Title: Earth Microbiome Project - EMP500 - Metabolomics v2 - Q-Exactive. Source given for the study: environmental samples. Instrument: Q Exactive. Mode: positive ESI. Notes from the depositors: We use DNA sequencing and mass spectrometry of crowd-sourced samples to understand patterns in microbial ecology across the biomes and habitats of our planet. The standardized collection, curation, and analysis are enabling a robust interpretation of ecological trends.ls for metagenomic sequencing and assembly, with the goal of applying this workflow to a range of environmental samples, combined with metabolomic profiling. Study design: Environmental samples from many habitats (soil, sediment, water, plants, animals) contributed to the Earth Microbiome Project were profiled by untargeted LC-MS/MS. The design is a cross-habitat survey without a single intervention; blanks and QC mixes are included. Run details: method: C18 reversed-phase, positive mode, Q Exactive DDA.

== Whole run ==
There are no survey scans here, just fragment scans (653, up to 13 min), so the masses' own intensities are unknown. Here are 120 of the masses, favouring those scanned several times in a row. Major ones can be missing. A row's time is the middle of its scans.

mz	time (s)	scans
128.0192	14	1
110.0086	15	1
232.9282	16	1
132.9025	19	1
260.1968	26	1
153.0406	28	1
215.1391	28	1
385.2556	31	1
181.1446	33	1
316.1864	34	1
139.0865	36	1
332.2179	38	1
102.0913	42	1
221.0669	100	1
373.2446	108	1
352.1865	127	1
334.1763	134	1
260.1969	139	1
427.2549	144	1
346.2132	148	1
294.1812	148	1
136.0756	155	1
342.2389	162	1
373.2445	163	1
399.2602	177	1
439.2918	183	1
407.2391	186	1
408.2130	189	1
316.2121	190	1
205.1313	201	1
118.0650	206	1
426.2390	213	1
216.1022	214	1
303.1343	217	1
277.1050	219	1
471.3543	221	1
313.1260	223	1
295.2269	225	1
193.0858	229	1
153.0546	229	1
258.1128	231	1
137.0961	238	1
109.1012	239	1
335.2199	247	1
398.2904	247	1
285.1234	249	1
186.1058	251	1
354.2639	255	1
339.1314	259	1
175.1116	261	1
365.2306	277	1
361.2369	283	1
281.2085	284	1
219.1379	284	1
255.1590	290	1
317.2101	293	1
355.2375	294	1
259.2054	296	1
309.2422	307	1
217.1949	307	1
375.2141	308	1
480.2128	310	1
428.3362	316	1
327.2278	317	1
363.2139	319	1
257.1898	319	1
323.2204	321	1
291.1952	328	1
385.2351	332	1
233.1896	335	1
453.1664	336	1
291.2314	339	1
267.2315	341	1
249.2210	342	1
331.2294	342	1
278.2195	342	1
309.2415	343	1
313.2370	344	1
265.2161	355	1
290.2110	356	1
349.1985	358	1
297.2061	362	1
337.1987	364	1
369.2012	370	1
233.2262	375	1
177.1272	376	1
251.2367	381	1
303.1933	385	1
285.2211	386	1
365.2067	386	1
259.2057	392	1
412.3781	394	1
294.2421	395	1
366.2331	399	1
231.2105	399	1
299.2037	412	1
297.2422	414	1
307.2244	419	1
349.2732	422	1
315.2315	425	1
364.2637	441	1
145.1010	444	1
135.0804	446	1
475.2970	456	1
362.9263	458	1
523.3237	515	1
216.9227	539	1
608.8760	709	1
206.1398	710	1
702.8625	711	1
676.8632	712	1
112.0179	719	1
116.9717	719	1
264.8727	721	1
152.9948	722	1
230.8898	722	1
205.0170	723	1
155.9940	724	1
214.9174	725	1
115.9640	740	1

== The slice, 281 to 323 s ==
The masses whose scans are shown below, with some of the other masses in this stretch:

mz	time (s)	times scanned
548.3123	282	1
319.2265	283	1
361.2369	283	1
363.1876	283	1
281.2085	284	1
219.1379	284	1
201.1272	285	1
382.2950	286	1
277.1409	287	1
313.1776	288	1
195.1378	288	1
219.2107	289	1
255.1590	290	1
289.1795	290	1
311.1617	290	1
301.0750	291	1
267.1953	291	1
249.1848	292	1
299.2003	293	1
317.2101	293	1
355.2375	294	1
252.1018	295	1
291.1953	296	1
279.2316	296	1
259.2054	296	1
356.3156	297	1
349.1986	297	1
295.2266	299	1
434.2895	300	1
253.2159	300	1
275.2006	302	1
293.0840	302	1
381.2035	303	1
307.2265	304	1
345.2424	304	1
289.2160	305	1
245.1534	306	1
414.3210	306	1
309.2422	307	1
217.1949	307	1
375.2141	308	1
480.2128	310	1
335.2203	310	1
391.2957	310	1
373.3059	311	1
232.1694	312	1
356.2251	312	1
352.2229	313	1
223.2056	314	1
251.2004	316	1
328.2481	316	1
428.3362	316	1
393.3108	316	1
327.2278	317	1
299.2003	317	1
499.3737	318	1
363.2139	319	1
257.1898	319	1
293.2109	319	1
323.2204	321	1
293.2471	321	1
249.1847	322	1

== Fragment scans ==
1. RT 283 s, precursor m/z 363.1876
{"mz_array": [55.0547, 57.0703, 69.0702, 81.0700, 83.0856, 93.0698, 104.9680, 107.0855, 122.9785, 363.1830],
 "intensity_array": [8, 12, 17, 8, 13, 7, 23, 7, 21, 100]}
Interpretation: By mass alone: 107.0855 C8H11+, 93.0698 C7H9+, 83.0856 C6H11+, 81.0700 C6H9+, 69.0702 C5H9+, 57.0703 C4H9+, 55.0547 C4H7+.

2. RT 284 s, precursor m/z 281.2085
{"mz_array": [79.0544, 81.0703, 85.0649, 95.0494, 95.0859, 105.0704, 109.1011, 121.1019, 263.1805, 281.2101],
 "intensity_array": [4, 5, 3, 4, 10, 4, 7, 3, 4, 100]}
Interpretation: By mass alone: 85.0649 C5H9O+, 81.0703 C6H9+, 79.0544 C6H7+.

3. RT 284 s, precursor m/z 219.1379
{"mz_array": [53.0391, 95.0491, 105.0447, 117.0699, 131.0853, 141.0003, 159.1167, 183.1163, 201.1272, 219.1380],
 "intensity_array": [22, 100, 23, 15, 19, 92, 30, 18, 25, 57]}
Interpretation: The ion is C14H19O2+. A better scan would help confirm this. (p = 0.97).
Peaks: 53.0391: C4H5+; 95.0491: C6H7O+; 117.0699: C9H9+; 131.0853: C10H11+ (loss of C4H8O2); 159.1167: C12H15+ (loss of C2H4O2); 183.1163: C14H15+ (loss of 2 H2O); 201.1272: C14H17O+ (loss of H2O); 219.1380: precursor
Structure candidates for C14H18O2 [M+H]+, most likely first: 2-(4-pentacyclo[6.4.0.02,7.03,6.09,12]dodecanyl)acetic acid, O=C(O)CC1CC2C1C1C3C4CCC4C3C21, p=7%; other, p=93%

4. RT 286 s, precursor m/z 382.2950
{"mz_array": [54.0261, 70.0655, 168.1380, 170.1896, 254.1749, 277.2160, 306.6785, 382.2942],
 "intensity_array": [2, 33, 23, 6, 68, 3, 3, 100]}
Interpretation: Ion formula probably C22H40NO4+. (p = 0.87).
Peaks: 70.0655: C4H8N+; 168.1380: C10H18NO+; 170.1896: C11H24N+; 254.1749: C14H24NO3+; 277.2160: C18H29O2+; 382.2942: precursor

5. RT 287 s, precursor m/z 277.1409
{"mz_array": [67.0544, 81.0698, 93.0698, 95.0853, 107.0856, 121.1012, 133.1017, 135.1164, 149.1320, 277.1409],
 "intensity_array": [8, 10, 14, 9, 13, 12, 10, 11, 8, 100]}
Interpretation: C14H22NaO4+; most likely C14H22O4 as [M+Na]+. No structure assigned. (p = 0.88).
Peaks: 67.0544: C5H7+; 81.0698: C6H9+; 93.0698: C7H9+; 95.0853: C7H11+; 107.0856: C8H11+; 121.1012: C9H13+; 133.1017: C10H13+; 135.1164: C10H15+; 149.1320: C11H17+; 277.1409: precursor

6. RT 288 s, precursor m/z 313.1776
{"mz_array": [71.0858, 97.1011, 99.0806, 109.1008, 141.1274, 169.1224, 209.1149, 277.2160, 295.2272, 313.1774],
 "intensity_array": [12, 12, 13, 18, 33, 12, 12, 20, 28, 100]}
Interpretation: The ion is C18H26NaO3+. This ion alone may not settle the call. (p = 0.91).
Peaks: 71.0858: C5H11+; 97.1011: C7H13+; 99.0806: C6H11O+; 109.1008: C8H13+; 141.1274: C9H17O+; 169.1224: C10H17O2+; 209.1149: C10H18NaO3+; 313.1774: precursor

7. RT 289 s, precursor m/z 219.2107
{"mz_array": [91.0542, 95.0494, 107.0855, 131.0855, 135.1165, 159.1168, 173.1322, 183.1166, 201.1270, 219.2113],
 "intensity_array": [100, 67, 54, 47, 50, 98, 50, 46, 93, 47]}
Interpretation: Ion formula probably C16H27+.

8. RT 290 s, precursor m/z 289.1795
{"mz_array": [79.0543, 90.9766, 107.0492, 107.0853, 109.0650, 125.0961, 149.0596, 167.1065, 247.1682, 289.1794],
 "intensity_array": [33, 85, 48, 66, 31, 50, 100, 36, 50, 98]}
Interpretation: C18H25O3+; most likely C18H24O3 as [M+H]+. No structure assigned. (p = 0.84).
Peaks: 79.0543: C6H7+; 107.0492: C7H7O+; 107.0853: C8H11+; 109.0650: C7H9O+; 125.0961: C8H13O+; 149.0596: C9H9O2+; 167.1065: C10H15O2+; 247.1682: C16H23O2+ (loss of C2H2O); 289.1794: precursor

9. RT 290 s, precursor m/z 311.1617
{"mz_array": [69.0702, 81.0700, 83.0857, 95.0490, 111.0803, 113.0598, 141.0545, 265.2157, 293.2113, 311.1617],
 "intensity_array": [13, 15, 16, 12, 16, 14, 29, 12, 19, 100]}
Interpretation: Comes out with scan 8, and the two masses fit one molecule, C18H24O3, as [M+H]+ there and [M+Na]+ here. The ion is then C18H24NaO3+.
Peaks: 69.0702: C5H9+; 81.0700: C6H9+; 83.0857: C6H11+; 95.0490: C6H7O+; 111.0803: C7H11O+; 113.0598: C6H9O2+; 141.0545: C7H9O3+; 311.1617: precursor

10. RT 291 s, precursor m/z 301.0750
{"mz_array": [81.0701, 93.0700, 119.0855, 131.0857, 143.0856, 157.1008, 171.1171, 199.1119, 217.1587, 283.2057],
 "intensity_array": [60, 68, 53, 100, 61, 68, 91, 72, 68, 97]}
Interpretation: Ion formula probably C18H15NaOP+. This ion alone may not settle the call.

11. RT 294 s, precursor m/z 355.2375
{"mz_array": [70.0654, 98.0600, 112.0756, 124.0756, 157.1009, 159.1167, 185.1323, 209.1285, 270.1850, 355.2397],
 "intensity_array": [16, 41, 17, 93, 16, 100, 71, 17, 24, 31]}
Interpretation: Ion formula probably C22H31N2O2+. (p = 0.77).
Peaks: 70.0654: C4H8N+; 98.0600: C5H8NO+; 112.0756: C6H10NO+; 124.0756: C7H10NO+; 157.1009: C12H13+; 159.1167: C12H15+; 185.1323: C14H17+; 209.1285: C11H17N2O2+; 270.1850: C18H24NO+ (loss of C4H7NO); 355.2397: precursor

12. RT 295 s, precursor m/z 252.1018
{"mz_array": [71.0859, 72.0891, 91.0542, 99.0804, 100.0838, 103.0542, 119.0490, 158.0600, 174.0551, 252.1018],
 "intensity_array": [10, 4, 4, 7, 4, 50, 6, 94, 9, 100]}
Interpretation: C16H14NO2+; most likely C16H13NO2 as [M+H]+. No structure assigned. (p = 0.82).
Peaks: 91.0542: C7H7+; 103.0542: C8H7+; 119.0490: C8H7O+; 158.0600: C10H8NO+ (loss of C6H6O); 174.0551: C10H8NO2+ (loss of C6H6); 252.1018: precursor

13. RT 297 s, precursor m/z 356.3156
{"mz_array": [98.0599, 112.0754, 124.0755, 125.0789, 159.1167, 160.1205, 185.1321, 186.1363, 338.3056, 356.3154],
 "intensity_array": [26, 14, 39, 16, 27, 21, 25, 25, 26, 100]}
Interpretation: The ion is C21H42NO3+. (p = 0.97).
Peaks: 98.0599: C5H8NO+; 112.0754: C6H10NO+; 124.0755: C7H10NO+; 159.1167: C12H15+; 185.1321: C14H17+; 338.3056: C21H40NO2+ (loss of H2O); 356.3154: precursor

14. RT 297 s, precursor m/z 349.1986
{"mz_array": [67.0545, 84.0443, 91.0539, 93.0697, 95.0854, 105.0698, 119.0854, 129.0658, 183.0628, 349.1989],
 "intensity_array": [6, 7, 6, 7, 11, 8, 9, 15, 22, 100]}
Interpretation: Ion formula probably C18H30NaO5+. A better scan would help confirm this. (p = 0.78).
Peaks: 67.0545: C5H7+; 91.0539: C7H7+; 93.0697: C7H9+; 95.0854: C7H11+; 105.0698: C8H9+; 119.0854: C9H11+; 183.0628: C7H12NaO4+; 349.1989: precursor

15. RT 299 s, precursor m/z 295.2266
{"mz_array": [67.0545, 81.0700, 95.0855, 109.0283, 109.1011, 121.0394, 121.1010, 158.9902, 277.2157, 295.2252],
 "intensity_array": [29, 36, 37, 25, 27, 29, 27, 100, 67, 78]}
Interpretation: The ion is C18H31O3+. (p = 1.00).
Peaks: 67.0545: C5H7+; 81.0700: C6H9+; 95.0855: C7H11+; 109.0283: C6H5O2+; 109.1011: C8H13+; 121.1010: C9H13+; 277.2157: C18H29O2+ (loss of H2O); 295.2252: precursor

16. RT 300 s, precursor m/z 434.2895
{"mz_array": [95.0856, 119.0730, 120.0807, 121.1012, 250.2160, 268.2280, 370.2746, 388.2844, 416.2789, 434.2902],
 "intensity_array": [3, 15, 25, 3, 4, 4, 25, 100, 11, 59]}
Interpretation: The ion is C25H40NO5+. (p = 0.99).
Peaks: 119.0730: C8H9N+•; 120.0807: C8H10N+; 370.2746: C24H36NO2+ (loss of CH2O2 + H2O); 388.2844: C24H38NO3+ (loss of CH2O2); 416.2789: C25H38NO4+ (loss of H2O); 434.2902: precursor

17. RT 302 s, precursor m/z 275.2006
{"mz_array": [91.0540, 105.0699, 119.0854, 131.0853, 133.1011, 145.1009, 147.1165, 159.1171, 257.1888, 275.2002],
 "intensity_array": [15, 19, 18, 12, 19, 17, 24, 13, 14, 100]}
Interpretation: Mass differences fit H2O to 257.1888. By mass alone: 159.1171 C12H15+, 147.1165 C11H15+, 145.1009 C11H13+, 133.1011 C10H13+, 131.0853 C10H11+, 119.0854 C9H11+, 105.0699 C8H9+, 91.0540 C7H7+. Often a marker: 91.0540 (benzyl or tropylium); isomers are possible.

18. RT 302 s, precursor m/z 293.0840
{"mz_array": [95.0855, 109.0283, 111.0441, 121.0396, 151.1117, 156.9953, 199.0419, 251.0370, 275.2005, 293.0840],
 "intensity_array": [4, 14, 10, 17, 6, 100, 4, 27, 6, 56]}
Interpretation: Likely 4-((4-Isopropoxyphenyl)sulfonyl)phenol, CC(C)Oc1ccc(S(=O)(=O)c2ccc(O)cc2)cc1 (C15H16O4S, [M+H]+). (p = 0.88). Class: Benzene and substituted derivatives.
Peaks: 109.0283: C6H5O2+; 111.0441: C6H7O2+; 156.9953: C6H5O3S+ from *S(=O)(=O)c1ccc(O)cc1; 199.0419: C9H11O3S+ from *S(=O)(=O)c1ccc(OC(C)C)cc1; 251.0370: C12H11O4S+ (loss of C3H6); 293.0840: precursor
Structure candidates for C15H16O4S [M+H]+, most likely first: 4-((4-Isopropoxyphenyl)sulfonyl)phenol, CC(C)Oc1ccc(S(=O)(=O)c2ccc(O)cc2)cc1, p=88%; other, p=12%

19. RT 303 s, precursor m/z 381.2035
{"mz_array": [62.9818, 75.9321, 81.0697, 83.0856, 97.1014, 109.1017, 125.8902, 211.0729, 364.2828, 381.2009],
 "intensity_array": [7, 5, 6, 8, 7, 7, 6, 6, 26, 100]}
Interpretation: By mass alone: 97.1014 C7H13+, 83.0856 C6H11+, 81.0697 C6H9+.

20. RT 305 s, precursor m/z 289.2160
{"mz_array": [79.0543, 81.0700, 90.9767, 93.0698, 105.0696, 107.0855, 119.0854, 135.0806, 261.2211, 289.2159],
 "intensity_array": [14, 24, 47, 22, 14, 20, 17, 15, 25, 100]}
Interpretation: The ion is C19H29O2+. (p = 1.00).
Peaks: 79.0543: C6H7+; 81.0700: C6H9+; 93.0698: C7H9+; 105.0696: C8H9+; 107.0855: C8H11+; 119.0854: C9H11+; 135.0806: C9H11O+; 261.2211: C18H29O+ (loss of CO); 289.2159: precursor

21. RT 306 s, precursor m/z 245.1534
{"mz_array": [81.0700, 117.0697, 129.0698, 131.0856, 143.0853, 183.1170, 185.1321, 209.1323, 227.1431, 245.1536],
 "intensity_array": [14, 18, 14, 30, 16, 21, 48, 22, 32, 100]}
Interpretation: Mass differences fit H2O to 227.1431, 2 H2O to 209.1323, C2H4O2 to 185.1321. By mass alone: 143.0853 C11H11+, 131.0856 C10H11+, 129.0698 C10H9+, 117.0697 C9H9+, 81.0700 C6H9+.

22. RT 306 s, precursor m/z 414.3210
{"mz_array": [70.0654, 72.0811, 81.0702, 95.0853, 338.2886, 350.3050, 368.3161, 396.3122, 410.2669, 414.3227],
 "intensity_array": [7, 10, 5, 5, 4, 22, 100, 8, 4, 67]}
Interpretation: C23H44NO5+; most likely C23H43NO5 as [M+H]+. No structure assigned. (p = 0.87). Class: Carboxylic acids and derivatives.
Peaks: 70.0654: C4H8N+; 72.0811: C4H10N+; 81.0702: C6H9+; 95.0853: C7H11+; 350.3050: C22H40NO2+ (loss of CH2O2 + H2O); 368.3161: C22H42NO3+ (loss of CH2O2); 414.3227: precursor
Structure candidates for C23H43NO5 [M+H]+, most likely first: CC(C)CC(NC(=O)CCCCCCCCCCCCCCCC(=O)O)C(=O)O (in silico), p=12%; CCC(C)C(NC(=O)CCCCCCCCCCCCCCCC(=O)O)C(=O)O (in silico), p=4%; other, p=84%

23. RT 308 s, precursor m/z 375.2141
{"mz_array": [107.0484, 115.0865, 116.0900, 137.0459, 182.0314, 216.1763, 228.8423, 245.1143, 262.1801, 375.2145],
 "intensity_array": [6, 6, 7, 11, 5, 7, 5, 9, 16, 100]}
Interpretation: Ion formula probably C20H32NaO5+. A better scan would help confirm this.

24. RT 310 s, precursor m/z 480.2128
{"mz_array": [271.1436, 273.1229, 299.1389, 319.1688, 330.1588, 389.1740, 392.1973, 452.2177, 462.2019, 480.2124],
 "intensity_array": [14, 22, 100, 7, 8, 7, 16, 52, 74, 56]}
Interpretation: C26H30N3O6+; most likely C26H29N3O6 as [M+H]+. No structure assigned. (p = 0.94). Class: Tetrapyrroles and derivatives.
Peaks: 271.1436: C16H19N2O2+; 273.1229: C15H17N2O3+; 299.1389: C17H19N2O3+; 319.1688: C22H23O2+; 389.1740: C25H25O4+ (loss of CH5N3O2); 392.1973: C23H26N3O3+ (loss of C3H4O3); 452.2177: C25H30N3O5+ (loss of CO); 462.2019: C26H28N3O5+ (loss of H2O); 480.2124: precursor
Structure candidates for C26H29N3O6 [M+H]+, most likely first: C=CC1=C(C)C(=Cc2[nH]c(Cc3[nH]c(C=O)c(C)c3CCC(=O)O)c(CCC(=O)O)c2C)NC1=O, p=12%; C=CC1=C(C)C(=O)NC1=Cc1[nH]c(Cc2[nH]c(C=O)c(C)c2CCC(=O)O)c(CCC(=O)O)c1C, p=6%; other, p=82%

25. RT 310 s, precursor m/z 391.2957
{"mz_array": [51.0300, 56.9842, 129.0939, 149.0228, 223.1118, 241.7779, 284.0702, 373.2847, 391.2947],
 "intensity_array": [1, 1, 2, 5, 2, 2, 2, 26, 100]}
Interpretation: Ion formula probably C23H39N2O3+. (p = 0.86).
Peaks: 149.0228: C8H5O3+; 373.2847: C23H37N2O2+ (loss of H2O); 391.2947: precursor

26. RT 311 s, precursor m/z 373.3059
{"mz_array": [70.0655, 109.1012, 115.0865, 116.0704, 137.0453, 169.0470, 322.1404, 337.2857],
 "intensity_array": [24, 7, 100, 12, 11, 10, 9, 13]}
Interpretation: C20H41N2O4+; most likely C20H40N2O4 as [M+H]+. No structure assigned. (p = 0.96). Class: Carboxylic acids and derivatives.
Peaks: 70.0655: C4H8N+; 109.1012: C8H13+; 115.0865: C5H11N2O+; 116.0704: C5H10NO2+; 337.2857: C20H37N2O2+ (loss of 2 H2O)

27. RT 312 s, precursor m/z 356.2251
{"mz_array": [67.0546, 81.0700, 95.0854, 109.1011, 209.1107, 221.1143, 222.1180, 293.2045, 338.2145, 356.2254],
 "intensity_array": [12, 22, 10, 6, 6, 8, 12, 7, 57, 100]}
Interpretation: Ion formula probably C19H34NO3S+. (p = 0.79).
Peaks: 67.0546: C5H7+; 81.0700: C6H9+; 95.0854: C7H11+; 109.1011: C8H13+; 338.2145: C19H32NO2S+ (loss of H2O); 356.2254: precursor

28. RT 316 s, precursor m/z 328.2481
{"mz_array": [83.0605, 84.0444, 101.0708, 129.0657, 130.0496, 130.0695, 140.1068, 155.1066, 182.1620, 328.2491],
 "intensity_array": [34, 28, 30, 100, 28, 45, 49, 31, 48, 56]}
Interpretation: Ion formula probably C18H34NO4+. (p = 0.66).
Peaks: 84.0444: C4H6NO+; 130.0496: C5H8NO3+; 140.1068: C8H14NO+; 155.1066: C9H15O2+; 328.2491: precursor
Structure candidates for C18H33NO4 [M+H]+, most likely first: 10-nitrooleic acid, CCCCCCCCC(=CCCCCCCCC(=O)O)[N+](=O)[O-], p=28%; 9-nitrooctadecenoic acid, CCCCCCCCC=C(CCCCCCCC(=O)O)[N+](=O)[O-], p=10%; other, p=62%

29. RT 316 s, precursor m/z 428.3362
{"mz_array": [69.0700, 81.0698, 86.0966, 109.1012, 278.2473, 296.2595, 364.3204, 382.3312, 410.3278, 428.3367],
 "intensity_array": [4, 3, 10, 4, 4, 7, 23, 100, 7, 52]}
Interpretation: C24H46NO5+; most likely C24H45NO5 as [M+H]+. No structure assigned. (p = 0.89). Class: Carboxylic acids and derivatives.
Peaks: 69.0700: C5H9+; 86.0966: C5H12N+; 364.3204: C23H42NO2+ (loss of CH2O2 + H2O); 382.3312: C23H44NO3+ (loss of CH2O2); 428.3367: precursor
Structure candidates for C24H45NO5 [M+H]+, most likely first: CCC(C)C(NC(=O)CCCCCCCCCCCCCCCCC(=O)O)C(=O)O (in silico), p=16%; CC(C)CC(NC(=O)CCCCCCCCCCCCCCCCC(=O)O)C(=O)O (in silico), p=4%; other, p=80%

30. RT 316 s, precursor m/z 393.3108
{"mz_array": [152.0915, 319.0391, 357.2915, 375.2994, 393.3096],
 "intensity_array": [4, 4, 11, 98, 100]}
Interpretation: C23H41N2O3+; most likely C23H40N2O3 as [M+H]+. No structure assigned. (p = 0.75).
Peaks: 375.2994: C23H39N2O2+ (loss of H2O); 393.3096: precursor

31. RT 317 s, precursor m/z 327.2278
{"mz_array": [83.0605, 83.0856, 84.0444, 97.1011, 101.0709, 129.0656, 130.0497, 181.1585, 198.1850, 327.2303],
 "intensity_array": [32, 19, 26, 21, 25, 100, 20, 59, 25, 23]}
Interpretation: The ion is C17H31N2O4+. (p = 1.00). Class: Carboxylic acids and derivatives.
Peaks: 83.0605: C4H7N2+; 83.0856: C6H11+; 84.0444: C4H6NO+; 97.1011: C7H13+; 101.0709: C4H9N2O+; 129.0656: C5H9N2O2+; 130.0497: C5H8NO3+; 181.1585: C12H21O+; 198.1850: C12H24NO+; 327.2303: precursor

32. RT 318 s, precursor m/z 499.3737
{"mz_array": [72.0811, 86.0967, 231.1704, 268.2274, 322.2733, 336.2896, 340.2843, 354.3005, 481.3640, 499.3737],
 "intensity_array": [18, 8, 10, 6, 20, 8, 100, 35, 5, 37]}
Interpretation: C27H51N2O6+; most likely C27H50N2O6 as [M+H]+. No structure assigned. (p = 0.95).
Peaks: 72.0811: C4H10N+; 86.0967: C5H12N+; 231.1704: C11H23N2O3+; 268.2274: C16H30NO2+; 322.2733: C20H36NO2+; 336.2896: C21H38NO2+; 340.2843: C20H38NO3+; 354.3005: C21H40NO3+; 481.3640: C27H49N2O5+ (loss of H2O); 499.3737: precursor

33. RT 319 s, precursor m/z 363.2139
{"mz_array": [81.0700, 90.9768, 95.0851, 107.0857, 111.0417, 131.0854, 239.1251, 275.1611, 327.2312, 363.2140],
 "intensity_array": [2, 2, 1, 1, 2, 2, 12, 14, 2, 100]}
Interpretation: Ion formula probably C19H32NaO5+. (p = 0.73).
Peaks: 81.0700: C6H9+; 95.0851: C7H11+; 107.0857: C8H11+; 111.0417: C4H8NaO2+; 131.0854: C10H11+; 239.1251: C11H20NaO4+; 275.1611: C15H24NaO3+ (loss of C4H8O2); 363.2140: precursor
Structure candidates for C19H32O5 [M+Na]+, most likely first: CCCC(=O)OCC1(CO)CC(=CCC(C(C)C)C(C)C)C(=O)O1, p=23%; other, p=77%

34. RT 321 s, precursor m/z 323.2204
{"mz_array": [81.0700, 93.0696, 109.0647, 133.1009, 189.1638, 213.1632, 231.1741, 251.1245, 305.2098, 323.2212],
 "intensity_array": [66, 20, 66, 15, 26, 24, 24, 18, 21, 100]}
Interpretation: A weak lead: MG 16:4, C19H30O4, [M+H]+. (p = 0.63).
Peaks: 81.0700: C6H9+; 93.0696: C7H9+; 109.0647: C7H9O+; 133.1009: C10H13+; 189.1638: C14H21+; 213.1632: C16H21+; 231.1741: C16H23O+ (loss of C3H8O3); 323.2212: precursor

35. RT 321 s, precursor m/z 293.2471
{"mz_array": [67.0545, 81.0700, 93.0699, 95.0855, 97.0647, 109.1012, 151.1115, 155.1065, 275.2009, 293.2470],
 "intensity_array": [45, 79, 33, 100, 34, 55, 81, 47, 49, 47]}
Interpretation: A weak lead: FA 18:3 methyl ester, C19H32O2, [M+H]+. (p = 0.56).
Peaks: 67.0545: C5H7+; 81.0700: C6H9+; 93.0699: C7H9+; 95.0855: C7H11+; 97.0647: C6H9O+; 109.1012: C8H13+; 151.1115: C10H15O+; 155.1065: C9H15O2+; 293.2470: precursor

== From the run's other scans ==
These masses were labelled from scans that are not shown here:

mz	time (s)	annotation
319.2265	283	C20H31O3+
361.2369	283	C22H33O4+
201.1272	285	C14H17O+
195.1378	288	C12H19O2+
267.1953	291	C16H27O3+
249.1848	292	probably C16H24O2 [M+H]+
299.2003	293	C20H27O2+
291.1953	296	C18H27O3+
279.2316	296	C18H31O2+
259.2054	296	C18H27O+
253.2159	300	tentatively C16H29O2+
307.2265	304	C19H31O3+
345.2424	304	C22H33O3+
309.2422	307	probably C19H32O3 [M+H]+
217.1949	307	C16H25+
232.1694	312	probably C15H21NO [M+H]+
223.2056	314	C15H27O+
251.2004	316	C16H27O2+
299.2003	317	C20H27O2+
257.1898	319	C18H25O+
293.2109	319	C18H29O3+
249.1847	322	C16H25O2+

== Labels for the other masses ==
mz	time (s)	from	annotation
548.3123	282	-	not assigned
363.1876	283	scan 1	not assigned
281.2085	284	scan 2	not assigned
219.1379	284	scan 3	probably C14H19O2+
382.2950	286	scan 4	tentatively C22H40NO4+
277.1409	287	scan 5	probably C14H22O4 [M+Na]+
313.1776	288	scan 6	probably C18H26NaO3+
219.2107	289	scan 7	tentatively C16H27+
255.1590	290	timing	probably [M+H]+ of the molecule that gives 277.1409 (C14H22O4)
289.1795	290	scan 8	probably C18H24O3 [M+H]+
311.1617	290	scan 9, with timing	probably [M+Na]+ of the molecule that gives 289.1795 (C18H24O3)
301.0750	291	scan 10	tentatively C18H15NaOP+
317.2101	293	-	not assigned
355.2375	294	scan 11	tentatively C22H31N2O2+
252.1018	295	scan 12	probably C16H13NO2 [M+H]+
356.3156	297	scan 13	C21H42NO3+
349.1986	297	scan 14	tentatively C18H30NaO5+
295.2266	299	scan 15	C18H31O3+
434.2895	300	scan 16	C25H40NO5+
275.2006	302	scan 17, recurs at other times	not assigned (perhaps background, or a peak's tail)
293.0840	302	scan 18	likely 4-((4-Isopropoxyphenyl)sulfonyl)phenol, C15H16O4S [M+H]+, usually a lab contaminant
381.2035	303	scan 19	not assigned
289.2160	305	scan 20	C19H29O2+
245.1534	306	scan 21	not assigned
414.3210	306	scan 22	probably C23H43NO5 [M+H]+
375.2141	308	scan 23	tentatively C20H32NaO5+
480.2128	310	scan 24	probably C26H29N3O6 [M+H]+
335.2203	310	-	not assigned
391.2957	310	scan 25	tentatively C23H39N2O3+
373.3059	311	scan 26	probably C20H40N2O4 [M+H]+
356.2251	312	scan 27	tentatively C19H34NO3S+
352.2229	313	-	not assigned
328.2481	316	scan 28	tentatively C18H34NO4+
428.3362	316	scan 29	probably C24H45NO5 [M+H]+
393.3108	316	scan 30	probably C23H40N2O3 [M+H]+
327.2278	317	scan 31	C17H31N2O4+
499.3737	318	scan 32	probably C27H50N2O6 [M+H]+
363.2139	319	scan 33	tentatively C19H32NaO5+
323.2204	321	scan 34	tentatively MG 16:4, C19H30O4 [M+H]+
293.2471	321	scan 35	tentatively FA 18:3 methyl ester, C19H32O2 [M+H]+

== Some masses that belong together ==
- At 287 s, 2 masses probably come from one molecule, C14H22O4: 277.1409 [M+Na]+ and 255.1590 [M+H]+.
- At 290 s, 2 masses probably come from one molecule, C18H24O3: 289.1795 [M+H]+ and 311.1617 [M+Na]+.